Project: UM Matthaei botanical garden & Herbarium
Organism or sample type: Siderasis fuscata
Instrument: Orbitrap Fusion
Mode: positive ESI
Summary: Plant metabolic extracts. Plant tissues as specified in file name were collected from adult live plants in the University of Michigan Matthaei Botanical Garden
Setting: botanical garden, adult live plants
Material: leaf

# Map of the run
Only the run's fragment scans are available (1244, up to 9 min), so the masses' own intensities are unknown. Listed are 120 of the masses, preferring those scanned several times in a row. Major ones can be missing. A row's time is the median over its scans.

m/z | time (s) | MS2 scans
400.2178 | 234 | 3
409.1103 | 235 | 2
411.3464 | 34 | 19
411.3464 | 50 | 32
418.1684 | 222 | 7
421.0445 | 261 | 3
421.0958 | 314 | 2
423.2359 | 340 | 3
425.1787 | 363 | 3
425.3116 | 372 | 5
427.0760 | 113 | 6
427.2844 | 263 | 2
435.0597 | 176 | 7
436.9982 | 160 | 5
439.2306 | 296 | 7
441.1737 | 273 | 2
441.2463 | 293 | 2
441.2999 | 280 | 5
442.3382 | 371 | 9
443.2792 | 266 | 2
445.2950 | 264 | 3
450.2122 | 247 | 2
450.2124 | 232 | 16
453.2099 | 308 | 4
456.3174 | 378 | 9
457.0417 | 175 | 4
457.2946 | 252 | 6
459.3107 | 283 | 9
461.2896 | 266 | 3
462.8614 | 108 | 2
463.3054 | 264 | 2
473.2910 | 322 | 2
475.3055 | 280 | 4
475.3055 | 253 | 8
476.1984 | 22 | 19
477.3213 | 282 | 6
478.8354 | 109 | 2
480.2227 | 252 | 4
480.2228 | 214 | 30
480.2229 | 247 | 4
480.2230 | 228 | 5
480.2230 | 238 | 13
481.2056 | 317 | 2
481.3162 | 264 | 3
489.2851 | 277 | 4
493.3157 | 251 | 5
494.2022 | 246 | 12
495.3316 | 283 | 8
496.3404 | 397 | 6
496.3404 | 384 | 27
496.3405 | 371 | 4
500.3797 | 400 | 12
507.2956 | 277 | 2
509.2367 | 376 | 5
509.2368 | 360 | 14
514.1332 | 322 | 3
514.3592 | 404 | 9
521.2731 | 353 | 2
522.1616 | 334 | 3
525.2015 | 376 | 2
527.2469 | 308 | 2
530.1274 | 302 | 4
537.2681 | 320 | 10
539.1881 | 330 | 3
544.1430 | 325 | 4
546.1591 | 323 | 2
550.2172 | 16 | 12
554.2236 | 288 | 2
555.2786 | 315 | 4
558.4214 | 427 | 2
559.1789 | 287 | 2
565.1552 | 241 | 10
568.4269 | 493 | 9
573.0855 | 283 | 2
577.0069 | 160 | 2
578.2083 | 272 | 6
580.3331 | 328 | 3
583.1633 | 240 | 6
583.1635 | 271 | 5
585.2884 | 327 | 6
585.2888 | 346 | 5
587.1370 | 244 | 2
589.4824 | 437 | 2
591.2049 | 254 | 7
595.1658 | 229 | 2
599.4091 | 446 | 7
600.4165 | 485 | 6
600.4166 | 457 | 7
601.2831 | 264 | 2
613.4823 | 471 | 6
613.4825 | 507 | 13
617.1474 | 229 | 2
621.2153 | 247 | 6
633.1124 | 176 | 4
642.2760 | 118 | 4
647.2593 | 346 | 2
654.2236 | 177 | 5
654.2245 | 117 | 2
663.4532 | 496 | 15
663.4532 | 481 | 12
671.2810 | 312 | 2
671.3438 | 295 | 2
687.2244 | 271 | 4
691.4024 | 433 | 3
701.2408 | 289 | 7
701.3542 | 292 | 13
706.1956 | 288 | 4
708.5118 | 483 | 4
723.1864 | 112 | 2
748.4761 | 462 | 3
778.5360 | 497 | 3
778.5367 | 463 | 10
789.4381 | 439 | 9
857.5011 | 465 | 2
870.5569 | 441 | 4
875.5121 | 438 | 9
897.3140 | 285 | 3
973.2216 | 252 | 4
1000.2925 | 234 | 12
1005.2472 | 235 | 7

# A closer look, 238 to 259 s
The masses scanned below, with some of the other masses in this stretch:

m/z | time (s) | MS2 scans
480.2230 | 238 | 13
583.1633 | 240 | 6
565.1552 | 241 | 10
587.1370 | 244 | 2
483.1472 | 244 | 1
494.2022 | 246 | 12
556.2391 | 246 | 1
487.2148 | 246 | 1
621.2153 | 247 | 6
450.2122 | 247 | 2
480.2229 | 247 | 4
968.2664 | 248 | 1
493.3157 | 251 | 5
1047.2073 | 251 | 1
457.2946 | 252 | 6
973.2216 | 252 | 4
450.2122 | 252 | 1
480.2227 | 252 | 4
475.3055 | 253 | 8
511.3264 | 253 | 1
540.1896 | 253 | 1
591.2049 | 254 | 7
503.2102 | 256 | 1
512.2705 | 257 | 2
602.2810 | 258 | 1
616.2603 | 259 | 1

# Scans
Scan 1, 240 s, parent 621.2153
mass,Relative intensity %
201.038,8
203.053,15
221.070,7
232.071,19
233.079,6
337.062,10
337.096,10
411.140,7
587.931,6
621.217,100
Ion formula probably C28H38NaO14+. (p = 0.83).
Possible structures for C28H38O14 [M+Na]+ (probability):
ligraminol B, COc1cc(C2OC(c3cc(OC)c(O)c(OC)c3)C(COC3OC(CO)C(O)C(O)C3O)C2CO)cc(OC)c1O: 5%
COc1cc(C(O)C(COC2OC(CO)C(O)C(O)C2O)Oc2c(OC)cc(C=CCO)cc2OC)cc(OC)c1O: 5%
COc1cc(C(O)C(COC2OC(CO)C(O)C(O)C2O)Oc2c(OC)cc(CC=CO)cc2OC)cc(OC)c1O: 4%
something else: 86%
Assigned peaks:
621.217 C28H38NaO14+ precursor
411.140 C21H24NaO7+
233.079 C11H14NaO4+
232.071 C11H13NaO4+•
203.053 C6H12NaO6+
201.038 C6H10NaO6+

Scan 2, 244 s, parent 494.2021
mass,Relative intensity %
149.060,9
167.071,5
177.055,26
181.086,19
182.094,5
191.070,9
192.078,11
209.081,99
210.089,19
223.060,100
C24H32NO10+; most likely C24H28O10 as [M+NH4]+. No structure assigned. (p = 0.99).
Possible structures for C24H28O10 [M+NH4]+ (probability):
COc1cc(C(=O)C(COC(C)=O)Oc2c(OC)cc(C)cc2OC)cc(OC)c1OC(C)=O: 8%
COc1cc(C(OC(C)=O)C(C)Oc2c(OC)cc(C=CC(=O)O)cc2OC)cc(OC)c1O (in silico): 4%
something else: 88%
Assigned peaks:
223.060 C11H11O5+
210.089 C11H14O4+•
209.081 C11H13O4+
192.078 C11H12O3+•
191.070 C11H11O3+
181.086 C10H13O3+
177.055 C10H9O3+
167.071 C9H11O3+
149.060 C9H9O2+

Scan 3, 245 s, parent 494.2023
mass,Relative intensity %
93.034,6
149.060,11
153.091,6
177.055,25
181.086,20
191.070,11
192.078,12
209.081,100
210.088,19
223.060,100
C24H32NO10+; most likely C24H28O10 as [M+NH4]+. No structure assigned. (p = 0.99).
Possible structures for C24H28O10 [M+NH4]+ (probability):
COc1cc(C(=O)C(COC(C)=O)Oc2c(OC)cc(C)cc2OC)cc(OC)c1OC(C)=O: 8%
COc1cc(C(OC(C)=O)C(C)Oc2c(OC)cc(C=CC(=O)O)cc2OC)cc(OC)c1O (in silico): 4%
something else: 88%
Assigned peaks:
223.060 C11H11O5+
210.088 C11H14O4+•
209.081 C11H13O4+
192.078 C11H12O3+•
191.070 C11H11O3+
181.086 C10H13O3+
177.055 C10H9O3+
153.091 C9H13O2+
149.060 C9H9O2+
93.034 C6H5O+

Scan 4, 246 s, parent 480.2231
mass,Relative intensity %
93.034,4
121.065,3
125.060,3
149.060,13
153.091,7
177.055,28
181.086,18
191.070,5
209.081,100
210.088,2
C24H34NO9+; most likely C24H30O9 as [M+NH4]+. No structure assigned. (p = 0.97).
Assigned peaks:
209.081 C11H13O4+
191.070 C11H11O3+
181.086 C10H13O3+
177.055 C10H9O3+
153.091 C9H13O2+
149.060 C9H9O2+
93.034 C6H5O+

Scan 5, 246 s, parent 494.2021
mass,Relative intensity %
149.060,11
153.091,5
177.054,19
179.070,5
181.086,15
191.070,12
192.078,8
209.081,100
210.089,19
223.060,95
C24H32NO10+; most likely C24H28O10 as [M+NH4]+. No structure assigned. (p = 0.99).
Possible structures for C24H28O10 [M+NH4]+ (probability):
COc1cc(C(=O)C(COC(C)=O)Oc2c(OC)cc(C)cc2OC)cc(OC)c1OC(C)=O: 8%
COc1cc(C(OC(C)=O)C(C)Oc2c(OC)cc(C=CC(=O)O)cc2OC)cc(OC)c1O (in silico): 4%
something else: 88%
Assigned peaks:
223.060 C11H11O5+
210.089 C11H14O4+•
209.081 C11H13O4+
191.070 C11H11O3+
181.086 C10H13O3+
179.070 C10H11O3+
177.054 C10H9O3+
153.091 C9H13O2+
149.060 C9H9O2+

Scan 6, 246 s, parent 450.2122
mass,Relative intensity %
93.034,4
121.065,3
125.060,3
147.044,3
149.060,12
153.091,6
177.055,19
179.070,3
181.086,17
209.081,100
C23H32NO8+; most likely C23H28O8 as [M+NH4]+. No structure assigned. (p = 0.98).
Assigned peaks:
209.081 C11H13O4+
181.086 C10H13O3+
177.055 C10H9O3+
153.091 C9H13O2+
149.060 C9H9O2+
93.034 C6H5O+

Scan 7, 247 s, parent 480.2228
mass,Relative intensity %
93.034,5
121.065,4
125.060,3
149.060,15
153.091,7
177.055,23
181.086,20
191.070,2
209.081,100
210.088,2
C24H34NO9+; most likely C24H30O9 as [M+NH4]+. No structure assigned. (p = 0.97).
Assigned peaks:
209.081 C11H13O4+
181.086 C10H13O3+
177.055 C10H9O3+
153.091 C9H13O2+
149.060 C9H9O2+
93.034 C6H5O+

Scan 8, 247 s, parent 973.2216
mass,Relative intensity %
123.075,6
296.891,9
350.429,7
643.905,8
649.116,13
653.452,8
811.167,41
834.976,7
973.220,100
C42H46NaO25+; most likely C42H46O25 as [M+Na]+. No structure assigned. (p = 0.74). Class: Flavonoids.
Possible structures for C42H46O25 [M+Na]+ (probability):
Quercetin 3-(2-caffeoylsophoroside) 7-glucoside, O=C(C=Cc1ccc(O)c(O)c1)OC1C(OC2C(Oc3c(-c4ccc(O)c(O)c4)oc4cc(OC5OC(CO)C(O)C(O)C5O)cc(O)c4c3=O)OC(CO)C(O)C2O)OC(CO)C(O)C1O: 27%
O=C(C=Cc1ccc(O)c(O)c1)OC1C(O)C(CO)OC(OC2C(Oc3c(-c4ccc(O)c(O)c4)oc4cc(OC5OC(CO)C(O)C(O)C5O)cc(O)c4c3=O)OC(CO)C(O)C2O)C1O: 4%
something else: 69%
Assigned peaks:
973.220 C42H46NaO25+ precursor
811.167 C36H36NaO20+
649.116 C30H26NaO15+

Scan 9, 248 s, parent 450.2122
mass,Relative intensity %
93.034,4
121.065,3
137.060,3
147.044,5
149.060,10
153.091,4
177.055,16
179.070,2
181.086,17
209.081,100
C23H32NO8+; most likely C23H28O8 as [M+NH4]+. No structure assigned. (p = 0.98).
Assigned peaks:
209.081 C11H13O4+
181.086 C10H13O3+
177.055 C10H9O3+
149.060 C9H9O2+
147.044 C9H7O2+
93.034 C6H5O+

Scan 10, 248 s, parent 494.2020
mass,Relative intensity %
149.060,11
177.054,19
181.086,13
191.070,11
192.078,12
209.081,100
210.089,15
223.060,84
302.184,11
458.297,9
C24H32NO10+; most likely C24H28O10 as [M+NH4]+. No structure assigned. (p = 0.96).
Possible structures for C24H28O10 [M+NH4]+ (probability):
COc1cc(C(=O)C(COC(C)=O)Oc2c(OC)cc(C)cc2OC)cc(OC)c1OC(C)=O: 8%
COc1cc(C(OC(C)=O)C(C)Oc2c(OC)cc(C=CC(=O)O)cc2OC)cc(OC)c1O (in silico): 4%
something else: 88%
Assigned peaks:
223.060 C11H11O5+
210.089 C11H14O4+•
209.081 C11H13O4+
192.078 C11H12O3+•
191.070 C11H11O3+
181.086 C10H13O3+
149.060 C9H9O2+

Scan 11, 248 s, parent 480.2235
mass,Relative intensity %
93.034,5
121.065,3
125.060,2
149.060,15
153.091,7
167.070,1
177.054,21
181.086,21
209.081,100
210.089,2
C24H34NO9+; most likely C24H30O9 as [M+NH4]+. No structure assigned. (p = 0.97).
Assigned peaks:
209.081 C11H13O4+
181.086 C10H13O3+
177.054 C10H9O3+
153.091 C9H13O2+
149.060 C9H9O2+
93.034 C6H5O+

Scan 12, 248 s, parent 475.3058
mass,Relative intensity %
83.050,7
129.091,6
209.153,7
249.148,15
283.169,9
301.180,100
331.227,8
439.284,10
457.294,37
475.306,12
Ion formula C28H43O6+; adduct and structure open. (p = 1.00). Class: Steroids and steroid derivatives.
Assigned peaks:
475.306 C28H43O6+ precursor
457.294 C28H41O5+ (H2O lost)
439.284 C28H39O4+ (2 H2O lost)
331.227 C21H31O3+
301.180 C19H25O3+
283.169 C19H23O2+
249.148 C15H21O3+
209.153 C13H21O2+
129.091 C7H13O2+
83.050 C5H7O+

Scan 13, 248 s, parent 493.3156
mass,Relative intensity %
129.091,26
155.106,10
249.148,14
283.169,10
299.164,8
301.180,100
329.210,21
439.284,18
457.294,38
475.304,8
Ion formula C28H45O7+; adduct and structure open. (p = 1.00). Class: Steroids and steroid derivatives.
Assigned peaks:
475.304 C28H43O6+ (H2O lost)
457.294 C28H41O5+ (2 H2O lost)
439.284 C28H39O4+ (3 H2O lost)
329.210 C21H29O3+
301.180 C19H25O3+
249.148 C15H21O3+
155.106 C9H15O2+
129.091 C7H13O2+

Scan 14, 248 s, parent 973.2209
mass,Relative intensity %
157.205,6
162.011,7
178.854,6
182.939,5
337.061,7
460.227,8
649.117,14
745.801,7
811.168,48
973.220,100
Ion formula probably C42H46NaO25+. (p = 0.63). Class: Flavonoids.
Possible structures for C42H46O25 [M+Na]+ (probability):
Quercetin 3-(2-caffeoylsophoroside) 7-glucoside, O=C(C=Cc1ccc(O)c(O)c1)OC1C(OC2C(Oc3c(-c4ccc(O)c(O)c4)oc4cc(OC5OC(CO)C(O)C(O)C5O)cc(O)c4c3=O)OC(CO)C(O)C2O)OC(CO)C(O)C1O: 27%
something else: 73%
Assigned peaks:
973.220 C42H46NaO25+ precursor
811.168 C36H36NaO20+
649.117 C30H26NaO15+
337.061 C8H17O14+

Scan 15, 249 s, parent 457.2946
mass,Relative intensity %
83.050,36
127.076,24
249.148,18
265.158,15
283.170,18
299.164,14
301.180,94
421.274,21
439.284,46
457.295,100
Ion formula C28H41O5+; adduct and structure open. (p = 0.99). Class: Steroids and steroid derivatives.
Assigned peaks:
457.295 C28H41O5+ precursor
439.284 C28H39O4+ (H2O lost)
421.274 C28H37O3+ (2 H2O lost)
301.180 C19H25O3+
299.164 C19H23O3+
283.170 C19H23O2+
265.158 C19H21O+
249.148 C15H21O3+
127.076 C7H11O2+
83.050 C5H7O+

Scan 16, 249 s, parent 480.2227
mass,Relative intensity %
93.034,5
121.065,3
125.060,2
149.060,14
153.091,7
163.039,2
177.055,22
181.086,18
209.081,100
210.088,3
C24H34NO9+; most likely C24H30O9 as [M+NH4]+. No structure assigned. (p = 0.96).
Assigned peaks:
209.081 C11H13O4+
181.086 C10H13O3+
177.055 C10H9O3+
153.091 C9H13O2+
149.060 C9H9O2+
93.034 C6H5O+

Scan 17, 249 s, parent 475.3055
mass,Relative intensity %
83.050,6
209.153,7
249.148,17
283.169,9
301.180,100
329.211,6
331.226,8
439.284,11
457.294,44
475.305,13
Ion formula C28H43O6+; adduct and structure open. (p = 1.00). Class: Steroids and steroid derivatives.
Assigned peaks:
475.305 C28H43O6+ precursor
457.294 C28H41O5+ (H2O lost)
439.284 C28H39O4+ (2 H2O lost)
331.226 C21H31O3+
329.211 C21H29O3+
301.180 C19H25O3+
283.169 C19H23O2+
249.148 C15H21O3+
209.153 C13H21O2+
83.050 C5H7O+

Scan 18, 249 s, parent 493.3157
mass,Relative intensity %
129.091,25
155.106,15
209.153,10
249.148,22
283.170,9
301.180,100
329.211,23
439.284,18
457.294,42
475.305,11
Ion formula C28H45O7+; adduct and structure open. (p = 1.00). Class: Steroids and steroid derivatives.
Assigned peaks:
475.305 C28H43O6+ (H2O lost)
457.294 C28H41O5+ (2 H2O lost)
439.284 C28H39O4+ (3 H2O lost)
329.211 C21H29O3+
301.180 C19H25O3+
249.148 C15H21O3+
209.153 C13H21O2+
155.106 C9H15O2+
129.091 C7H13O2+

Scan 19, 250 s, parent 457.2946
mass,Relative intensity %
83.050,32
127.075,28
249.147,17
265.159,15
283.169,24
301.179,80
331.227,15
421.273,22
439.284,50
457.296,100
Ion formula C28H41O5+; adduct and structure open. (p = 0.99). Class: Steroids and steroid derivatives.
Assigned peaks:
457.296 C28H41O5+ precursor
439.284 C28H39O4+ (H2O lost)
421.273 C28H37O3+ (2 H2O lost)
331.227 C21H31O3+
301.179 C19H25O3+
283.169 C19H23O2+
265.159 C19H21O+
127.075 C7H11O2+
83.050 C5H7O+

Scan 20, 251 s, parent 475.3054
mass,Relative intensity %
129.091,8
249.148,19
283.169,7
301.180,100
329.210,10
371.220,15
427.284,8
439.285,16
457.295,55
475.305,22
Ion formula C28H43O6+; adduct and structure open. (p = 1.00). Class: Steroids and steroid derivatives.
Assigned peaks:
475.305 C28H43O6+ precursor
457.295 C28H41O5+ (H2O lost)
439.285 C28H39O4+ (2 H2O lost)
427.284 C27H39O4+ (CH4O2 lost)
371.220 C23H31O4+
301.180 C19H25O3+
283.169 C19H23O2+
249.148 C15H21O3+
129.091 C7H13O2+

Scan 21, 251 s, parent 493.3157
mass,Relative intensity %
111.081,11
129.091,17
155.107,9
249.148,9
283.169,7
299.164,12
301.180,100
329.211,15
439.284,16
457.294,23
Ion formula C28H45O7+; adduct and structure open. (p = 1.00). Class: Steroids and steroid derivatives.
Assigned peaks:
457.294 C28H41O5+ (2 H2O lost)
439.284 C28H39O4+ (3 H2O lost)
329.211 C21H29O3+
301.180 C19H25O3+
249.148 C15H21O3+
155.107 C9H15O2+
129.091 C7H13O2+
111.081 C7H11O+

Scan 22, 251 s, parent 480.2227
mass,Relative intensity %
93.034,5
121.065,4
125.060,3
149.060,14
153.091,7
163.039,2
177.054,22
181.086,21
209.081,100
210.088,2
C24H34NO9+; most likely C24H30O9 as [M+NH4]+. No structure assigned. (p = 0.97).
Assigned peaks:
209.081 C11H13O4+
181.086 C10H13O3+
177.054 C10H9O3+
153.091 C9H13O2+
149.060 C9H9O2+
93.034 C6H5O+

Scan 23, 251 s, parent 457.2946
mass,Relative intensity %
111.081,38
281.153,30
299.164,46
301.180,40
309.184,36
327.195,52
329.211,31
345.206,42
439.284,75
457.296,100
Ion formula C28H41O5+; adduct and structure open. (p = 1.00). Class: Steroids and steroid derivatives.
Assigned peaks:
457.296 C28H41O5+ precursor
439.284 C28H39O4+ (H2O lost)
345.206 C21H29O4+
329.211 C21H29O3+
327.195 C21H27O3+
309.184 C21H25O2+
301.180 C19H25O3+
299.164 C19H23O3+
281.153 C19H21O2+
111.081 C7H11O+

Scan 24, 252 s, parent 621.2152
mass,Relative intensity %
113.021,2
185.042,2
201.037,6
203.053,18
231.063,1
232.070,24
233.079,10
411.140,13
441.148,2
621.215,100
C28H38NaO14+; most likely C28H38O14 as [M+Na]+. No structure assigned. (p = 1.00).
Possible structures for C28H38O14 [M+Na]+ (probability):
COc1cc(C(OC2OC(CO)C(O)C(O)C2O)C(CO)Oc2c(OC)cc(C=CCO)cc2OC)cc(OC)c1O: 49%
COc1cc(C(O)C(COC2OC(CO)C(O)C(O)C2O)Oc2c(OC)cc(CC=CO)cc2OC)cc(OC)c1O: 10%
COc1cc(C(O)C(COC2C(O)OC(CO)C(O)C2O)Oc2c(OC)cc(C=CCO)cc2OC)cc(OC)c1O: 4%
something else: 37%
Assigned peaks:
621.215 C28H38NaO14+ precursor
411.140 C21H24NaO7+
233.079 C11H14NaO4+
232.070 C11H13NaO4+•
231.063 C11H12NaO4+
203.053 C6H12NaO6+
201.037 C6H10NaO6+
185.042 C6H10NaO5+
113.021 C3H6NaO3+

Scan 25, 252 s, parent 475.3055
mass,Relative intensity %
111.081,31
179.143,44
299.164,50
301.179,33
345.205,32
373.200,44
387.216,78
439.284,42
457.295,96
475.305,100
Ion formula C28H43O6+; adduct and structure open. (p = 1.00). Class: Steroids and steroid derivatives.
Assigned peaks:
475.305 C28H43O6+ precursor
457.295 C28H41O5+ (H2O lost)
439.284 C28H39O4+ (2 H2O lost)
387.216 C23H31O5+ (C5H12O lost)
373.200 C22H29O5+
345.205 C21H29O4+
301.179 C19H25O3+
299.164 C19H23O3+
179.143 C12H19O+
111.081 C7H11O+

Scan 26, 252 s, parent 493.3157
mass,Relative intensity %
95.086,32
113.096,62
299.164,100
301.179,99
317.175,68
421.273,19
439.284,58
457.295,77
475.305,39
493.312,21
Ion formula C28H45O7+; adduct and structure open. (p = 0.99). Class: Steroids and steroid derivatives.
Assigned peaks:
493.312 C28H45O7+ precursor
475.305 C28H43O6+ (H2O lost)
457.295 C28H41O5+ (2 H2O lost)
439.284 C28H39O4+ (3 H2O lost)
421.273 C28H37O3+
317.175 C19H25O4+
301.179 C19H25O3+
113.096 C7H13O+
95.086 C7H11+

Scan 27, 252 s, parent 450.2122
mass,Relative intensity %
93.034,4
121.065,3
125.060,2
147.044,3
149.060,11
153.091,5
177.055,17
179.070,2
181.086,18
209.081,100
C23H32NO8+; most likely C23H28O8 as [M+NH4]+. No structure assigned. (p = 0.98).
Assigned peaks:
209.081 C11H13O4+
181.086 C10H13O3+
177.055 C10H9O3+
153.091 C9H13O2+
149.060 C9H9O2+
93.034 C6H5O+

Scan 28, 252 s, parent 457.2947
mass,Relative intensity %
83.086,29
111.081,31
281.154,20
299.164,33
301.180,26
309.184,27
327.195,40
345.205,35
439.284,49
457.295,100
Ion formula C28H41O5+; adduct and structure open. (p = 1.00). Class: Steroids and steroid derivatives.
Assigned peaks:
457.295 C28H41O5+ precursor
439.284 C28H39O4+ (H2O lost)
345.205 C21H29O4+
327.195 C21H27O3+
309.184 C21H25O2+
301.180 C19H25O3+
299.164 C19H23O3+
281.154 C19H21O2+
111.081 C7H11O+
83.086 C6H11+

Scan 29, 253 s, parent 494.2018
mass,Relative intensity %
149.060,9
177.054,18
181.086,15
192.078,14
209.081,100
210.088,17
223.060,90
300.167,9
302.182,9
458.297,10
C24H32NO10+; most likely C24H28O10 as [M+NH4]+. No structure assigned. (p = 0.96).
Possible structures for C24H28O10 [M+NH4]+ (probability):
COc1cc(C(=O)C(COC(C)=O)Oc2c(OC)cc(C)cc2OC)cc(OC)c1OC(C)=O: 8%
COc1cc(C(OC(C)=O)C(C)Oc2c(OC)cc(C=CC(=O)O)cc2OC)cc(OC)c1O (in silico): 4%
something else: 88%
Assigned peaks:
223.060 C11H11O5+
210.088 C11H14O4+•
209.081 C11H13O4+
192.078 C11H12O3+•
181.086 C10H13O3+
177.054 C10H9O3+
149.060 C9H9O2+

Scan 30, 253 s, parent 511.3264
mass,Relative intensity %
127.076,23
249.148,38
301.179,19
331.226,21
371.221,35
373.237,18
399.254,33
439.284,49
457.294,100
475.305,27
C28H46O8, [M+H]+: C1(O)CC2C(=O)C=C3C(CCC4(C)C(C(C)(O)C(O)CC(C)C(C)(O)CO)CCC34O)C2(C)CC1O or an isomer (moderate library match). Alternative with the same formula: CC(CC(O)C(C)(O)C1CCC2(O)C3=C(CCC12C)C1(C)CC(O)C(O)CC1C(=O)C3)C(C)(O)CO. Compound class: Lipids and lipid-like molecules > Steroids and steroid derivatives.
Assigned peaks:
475.305 C28H43O6+ (2 H2O lost)
457.294 C28H41O5+ (3 H2O lost)
439.284 C28H39O4+
399.254 C25H35O4+
331.226 C21H31O3+
249.148 C15H21O3+
127.076 C7H11O2+

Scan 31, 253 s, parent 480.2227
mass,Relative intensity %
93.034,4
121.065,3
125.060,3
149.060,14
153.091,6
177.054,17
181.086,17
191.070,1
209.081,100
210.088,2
C24H34NO9+; most likely C24H30O9 as [M+NH4]+. No structure assigned. (p = 0.96).
Assigned peaks:
209.081 C11H13O4+
181.086 C10H13O3+
177.054 C10H9O3+
153.091 C9H13O2+
149.060 C9H9O2+

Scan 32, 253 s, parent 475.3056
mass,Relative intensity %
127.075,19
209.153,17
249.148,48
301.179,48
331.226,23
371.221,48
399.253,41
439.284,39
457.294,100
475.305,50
Comes out with scan 30, and the two masses fit one molecule, C28H46O8, as [M+H]+ there and [M+H-2H2O]+ here. So this ion is probably C28H43O6+.
Assigned peaks:
475.305 C28H43O6+ precursor
457.294 C28H41O5+ (H2O lost)
439.284 C28H39O4+ (2 H2O lost)
399.253 C25H35O4+ (C3H8O2 lost)
371.221 C23H31O4+
331.226 C21H31O3+
301.179 C19H25O3+
249.148 C15H21O3+
209.153 C13H21O2+
127.075 C7H11O2+

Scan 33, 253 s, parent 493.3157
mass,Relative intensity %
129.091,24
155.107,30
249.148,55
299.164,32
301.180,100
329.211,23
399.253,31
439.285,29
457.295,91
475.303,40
Elutes with scan 30, and the two masses fit one molecule, C28H46O8, as [M+H]+ there and [M+H-H2O]+ here. That would make the ion C28H45O7+.
Assigned peaks:
457.295 C28H41O5+ (2 H2O lost)
439.285 C28H39O4+ (3 H2O lost)
399.253 C25H35O4+
329.211 C21H29O3+
301.180 C19H25O3+
249.148 C15H21O3+
155.107 C9H15O2+
129.091 C7H13O2+

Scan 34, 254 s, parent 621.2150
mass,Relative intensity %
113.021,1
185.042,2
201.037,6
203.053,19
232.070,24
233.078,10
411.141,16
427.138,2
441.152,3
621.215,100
C28H38NaO14+; most likely C28H38O14 as [M+Na]+. No structure assigned. (p = 1.00).
Possible structures for C28H38O14 [M+Na]+ (probability):
COc1cc(C(OC2OC(CO)C(O)C(O)C2O)C(CO)Oc2c(OC)cc(C=CCO)cc2OC)cc(OC)c1O: 49%
COc1cc(C(O)C(COC2OC(CO)C(O)C(O)C2O)Oc2c(OC)cc(CC=CO)cc2OC)cc(OC)c1O: 10%
COc1cc(C(O)C(COC2C(O)OC(CO)C(O)C2O)Oc2c(OC)cc(C=CCO)cc2OC)cc(OC)c1O: 4%
something else: 37%
Assigned peaks:
621.215 C28H38NaO14+ precursor
441.152 C22H26NaO8+
427.138 C21H24NaO8+
411.141 C21H24NaO7+
233.078 C11H14NaO4+
232.070 C11H13NaO4+•
203.053 C6H12NaO6+
201.037 C6H10NaO6+
185.042 C6H10NaO5+
113.021 C3H6NaO3+

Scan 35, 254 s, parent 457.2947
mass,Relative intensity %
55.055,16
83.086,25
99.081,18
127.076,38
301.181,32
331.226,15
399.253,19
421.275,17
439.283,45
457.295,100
Ion formula C28H41O5+; adduct and structure open. (p = 0.99). Class: Steroids and steroid derivatives.
Assigned peaks:
457.295 C28H41O5+ precursor
439.283 C28H39O4+ (H2O lost)
421.275 C28H37O3+ (2 H2O lost)
399.253 C25H35O4+ (C3H6O lost)
331.226 C21H31O3+
301.181 C19H25O3+
127.076 C7H11O2+
99.081 C6H11O+
83.086 C6H11+
55.055 C4H7+

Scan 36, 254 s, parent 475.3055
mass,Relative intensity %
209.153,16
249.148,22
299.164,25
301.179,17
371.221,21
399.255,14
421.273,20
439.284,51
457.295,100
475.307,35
Appears at about the same time as scan 30, and together they fit one molecule, C28H46O8, as [M+H]+ there and [M+H-2H2O]+ here. So this ion is probably C28H43O6+.
Assigned peaks:
475.307 C28H43O6+ precursor
457.295 C28H41O5+ (H2O lost)
439.284 C28H39O4+ (2 H2O lost)
421.273 C28H37O3+ (3 H2O lost)
399.255 C25H35O4+ (C3H8O2 lost)
371.221 C23H31O4+
301.179 C19H25O3+
299.164 C19H23O3+
249.148 C15H21O3+
209.153 C13H21O2+

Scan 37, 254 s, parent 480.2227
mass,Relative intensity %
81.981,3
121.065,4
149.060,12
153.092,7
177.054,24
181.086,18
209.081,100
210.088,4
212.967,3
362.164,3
C24H34NO9+; most likely C24H30O9 as [M+NH4]+. No structure assigned. (p = 0.94).
Assigned peaks:
209.081 C11H13O4+
181.086 C10H13O3+
177.054 C10H9O3+
153.092 C9H13O2+
149.060 C9H9O2+

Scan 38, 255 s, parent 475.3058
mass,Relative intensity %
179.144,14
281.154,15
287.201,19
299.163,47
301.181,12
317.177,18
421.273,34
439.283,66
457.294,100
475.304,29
Elutes with scan 30, and together they fit one molecule, C28H46O8, as [M+H]+ there and [M+H-2H2O]+ here. So this ion is probably C28H43O6+.
Assigned peaks:
475.304 C28H43O6+ precursor
457.294 C28H41O5+ (H2O lost)
439.283 C28H39O4+ (2 H2O lost)
421.273 C28H37O3+ (3 H2O lost)
301.181 C19H25O3+
299.163 C19H23O3+
287.201 C19H27O2+
179.144 C12H19O+

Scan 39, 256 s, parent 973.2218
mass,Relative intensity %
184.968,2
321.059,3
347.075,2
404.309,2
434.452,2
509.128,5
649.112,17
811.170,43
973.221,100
C42H46NaO25+; most likely C42H46O25 as [M+Na]+. No structure assigned. (p = 0.82). Class: Flavonoids.
Possible structures for C42H46O25 [M+Na]+ (probability):
Quercetin 3-(2-caffeoylsophoroside) 7-glucoside, O=C(C=Cc1ccc(O)c(O)c1)OC1C(OC2C(Oc3c(-c4ccc(O)c(O)c4)oc4cc(OC5OC(CO)C(O)C(O)C5O)cc(O)c4c3=O)OC(CO)C(O)C2O)OC(CO)C(O)C1O: 27%
O=C(C=Cc1ccc(O)c(O)c1)OC1C(O)C(CO)OC(OC2C(Oc3c(-c4ccc(O)c(O)c4)oc4cc(OC5OC(CO)C(O)C(O)C5O)cc(O)c4c3=O)OC(CO)C(O)C2O)C1O: 6%
O=C(C=Cc1ccc(O)c(O)c1)OCC1OC(OC2C(Oc3c(-c4ccc(O)c(O)c4)oc4cc(OC5OC(CO)C(O)C(O)C5O)cc(O)c4c3=O)OC(CO)C(O)C2O)C(O)C(O)C1O: 5%
O=C(C=Cc1ccc(O)c(O)c1)OCC1OC(Oc2c(-c3ccc(O)c(O)c3)oc3cc(OC4OC(CO)C(O)C(O)C4O)cc(O)c3c2=O)C(OC2OC(CO)C(O)C(O)C2O)C(O)C1O (in silico): 4%
something else: 58%
Assigned peaks:
973.221 C42H46NaO25+ precursor
811.170 C36H36NaO20+
649.112 C21H29O23+

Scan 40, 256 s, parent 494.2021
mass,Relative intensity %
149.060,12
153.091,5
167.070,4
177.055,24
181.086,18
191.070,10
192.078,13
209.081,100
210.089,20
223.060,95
C24H32NO10+; most likely C24H28O10 as [M+NH4]+. No structure assigned. (p = 0.99).
Possible structures for C24H28O10 [M+NH4]+ (probability):
COc1cc(C(=O)C(COC(C)=O)Oc2c(OC)cc(C)cc2OC)cc(OC)c1OC(C)=O: 8%
COc1cc(C(OC(C)=O)C(C)Oc2c(OC)cc(C=CC(=O)O)cc2OC)cc(OC)c1O (in silico): 4%
something else: 88%
Assigned peaks:
223.060 C11H11O5+
210.089 C11H14O4+•
209.081 C11H13O4+
192.078 C11H12O3+•
191.070 C11H11O3+
181.086 C10H13O3+
177.055 C10H9O3+
167.070 C9H11O3+
153.091 C9H13O2+
149.060 C9H9O2+

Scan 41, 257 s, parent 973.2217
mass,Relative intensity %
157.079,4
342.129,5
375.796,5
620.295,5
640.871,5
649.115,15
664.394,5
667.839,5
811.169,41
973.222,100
C42H46NaO25+; most likely C42H46O25 as [M+Na]+. No structure assigned. (p = 0.74). Class: Flavonoids.
Possible structures for C42H46O25 [M+Na]+ (probability):
Quercetin 3-(2-caffeoylsophoroside) 7-glucoside, O=C(C=Cc1ccc(O)c(O)c1)OC1C(OC2C(Oc3c(-c4ccc(O)c(O)c4)oc4cc(OC5OC(CO)C(O)C(O)C5O)cc(O)c4c3=O)OC(CO)C(O)C2O)OC(CO)C(O)C1O: 25%
something else: 75%
Assigned peaks:
973.222 C42H46NaO25+ precursor
811.169 C36H36NaO20+
649.115 C30H26NaO15+

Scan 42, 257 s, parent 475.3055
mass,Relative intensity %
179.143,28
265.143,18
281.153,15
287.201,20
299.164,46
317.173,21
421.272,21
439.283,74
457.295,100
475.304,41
Appears at about the same time as scan 30, and the two masses fit one molecule, C28H46O8, as [M+H]+ there and [M+H-2H2O]+ here. So this ion is probably C28H43O6+.
Assigned peaks:
475.304 C28H43O6+ precursor
457.295 C28H41O5+ (H2O lost)
439.283 C28H39O4+ (2 H2O lost)
299.164 C19H23O3+
287.201 C19H27O2+
265.143 C15H21O4+
179.143 C12H19O+

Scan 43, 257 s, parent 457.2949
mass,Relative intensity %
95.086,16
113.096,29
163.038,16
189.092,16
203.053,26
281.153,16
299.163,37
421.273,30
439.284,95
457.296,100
Ion formula C28H41O5+; adduct and structure open. (p = 0.98).
Assigned peaks:
457.296 C28H41O5+ precursor
439.284 C28H39O4+ (H2O lost)
421.273 C28H37O3+ (2 H2O lost)
299.163 C19H23O3+
281.153 C19H21O2+
189.092 C12H13O2+
163.038 C9H7O3+
113.096 C7H13O+
95.086 C7H11+

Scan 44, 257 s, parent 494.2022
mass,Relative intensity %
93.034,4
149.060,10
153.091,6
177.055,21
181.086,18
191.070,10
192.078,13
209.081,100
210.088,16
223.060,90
C24H32NO10+; most likely C24H28O10 as [M+NH4]+. No structure assigned. (p = 0.99).
Possible structures for C24H28O10 [M+NH4]+ (probability):
COc1cc(C(=O)C(COC(C)=O)Oc2c(OC)cc(C)cc2OC)cc(OC)c1OC(C)=O: 8%
COc1cc(C(OC(C)=O)C(C)Oc2c(OC)cc(C=CC(=O)O)cc2OC)cc(OC)c1O (in silico): 4%
something else: 88%
Assigned peaks:
223.060 C11H11O5+
210.088 C11H14O4+•
209.081 C11H13O4+
192.078 C11H12O3+•
191.070 C11H11O3+
181.086 C10H13O3+
177.055 C10H9O3+
153.091 C9H13O2+
149.060 C9H9O2+

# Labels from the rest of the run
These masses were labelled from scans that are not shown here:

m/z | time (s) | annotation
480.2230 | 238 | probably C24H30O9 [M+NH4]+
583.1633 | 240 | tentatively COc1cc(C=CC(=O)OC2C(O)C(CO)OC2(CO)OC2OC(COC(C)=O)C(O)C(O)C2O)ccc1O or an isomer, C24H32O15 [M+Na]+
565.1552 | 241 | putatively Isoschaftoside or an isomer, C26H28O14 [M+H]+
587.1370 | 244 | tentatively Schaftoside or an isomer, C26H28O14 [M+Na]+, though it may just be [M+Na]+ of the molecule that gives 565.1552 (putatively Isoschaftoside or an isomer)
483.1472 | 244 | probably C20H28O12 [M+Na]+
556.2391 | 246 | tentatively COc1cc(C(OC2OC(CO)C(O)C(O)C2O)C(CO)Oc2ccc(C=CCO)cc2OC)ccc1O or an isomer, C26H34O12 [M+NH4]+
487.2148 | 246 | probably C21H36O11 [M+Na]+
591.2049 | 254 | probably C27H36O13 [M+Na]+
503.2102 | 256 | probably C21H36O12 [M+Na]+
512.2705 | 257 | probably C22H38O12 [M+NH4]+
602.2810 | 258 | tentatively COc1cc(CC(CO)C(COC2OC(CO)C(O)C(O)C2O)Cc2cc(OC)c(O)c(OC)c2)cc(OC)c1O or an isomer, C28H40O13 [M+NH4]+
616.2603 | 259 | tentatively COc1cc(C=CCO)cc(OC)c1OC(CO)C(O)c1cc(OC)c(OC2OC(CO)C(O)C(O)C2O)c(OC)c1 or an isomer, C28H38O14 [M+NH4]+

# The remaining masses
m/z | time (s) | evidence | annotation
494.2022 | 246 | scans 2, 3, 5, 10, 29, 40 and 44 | probably C24H28O10 [M+NH4]+
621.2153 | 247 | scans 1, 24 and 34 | probably C28H38O14 [M+Na]+
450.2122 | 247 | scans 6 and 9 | probably C23H28O8 [M+NH4]+
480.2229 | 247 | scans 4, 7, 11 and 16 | probably C24H30O9 [M+NH4]+
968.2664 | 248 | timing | probably [M+NH4]+ of the molecule that gives 973.2216 (C42H46O25)
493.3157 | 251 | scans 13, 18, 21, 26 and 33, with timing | probably [M+H-H2O]+ of the molecule that gives 511.3264 (C28H46O8)
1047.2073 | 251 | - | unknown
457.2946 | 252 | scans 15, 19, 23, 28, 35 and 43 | C28H41O5+
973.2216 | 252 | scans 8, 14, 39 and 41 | probably C42H46O25 [M+Na]+
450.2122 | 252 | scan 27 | probably C23H28O8 [M+NH4]+
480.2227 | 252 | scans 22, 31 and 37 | probably C24H30O9 [M+NH4]+
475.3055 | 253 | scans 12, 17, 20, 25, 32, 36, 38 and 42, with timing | probably [M+H-2H2O]+ of the molecule that gives 511.3264 (C28H46O8)
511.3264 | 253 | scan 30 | tentatively CC(CC(O)C(C)(O)C1CCC2(O)C3=CC(=O)C4CC(O)C(O)CC4(C)C3CCC12C)C(C)(O)CO or an isomer, C28H46O8 [M+H]+
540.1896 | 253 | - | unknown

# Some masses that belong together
- At 252 s, 2 masses probably come from one molecule, C42H46O25: 973.2216 [M+Na]+ and 968.2664 [M+NH4]+.
- At 253 s, 3 masses probably come from one molecule, tentatively CC(CC(O)C(C)(O)C1CCC2(O)C3=CC(=O)C4CC(O)C(O)CC4(C)C3CCC12C)C(C)(O)CO or an isomer (C28H46O8): 511.3264 [M+H]+, 493.3157 [M+H-H2O]+ and 475.3055 [M+H-2H2O]+.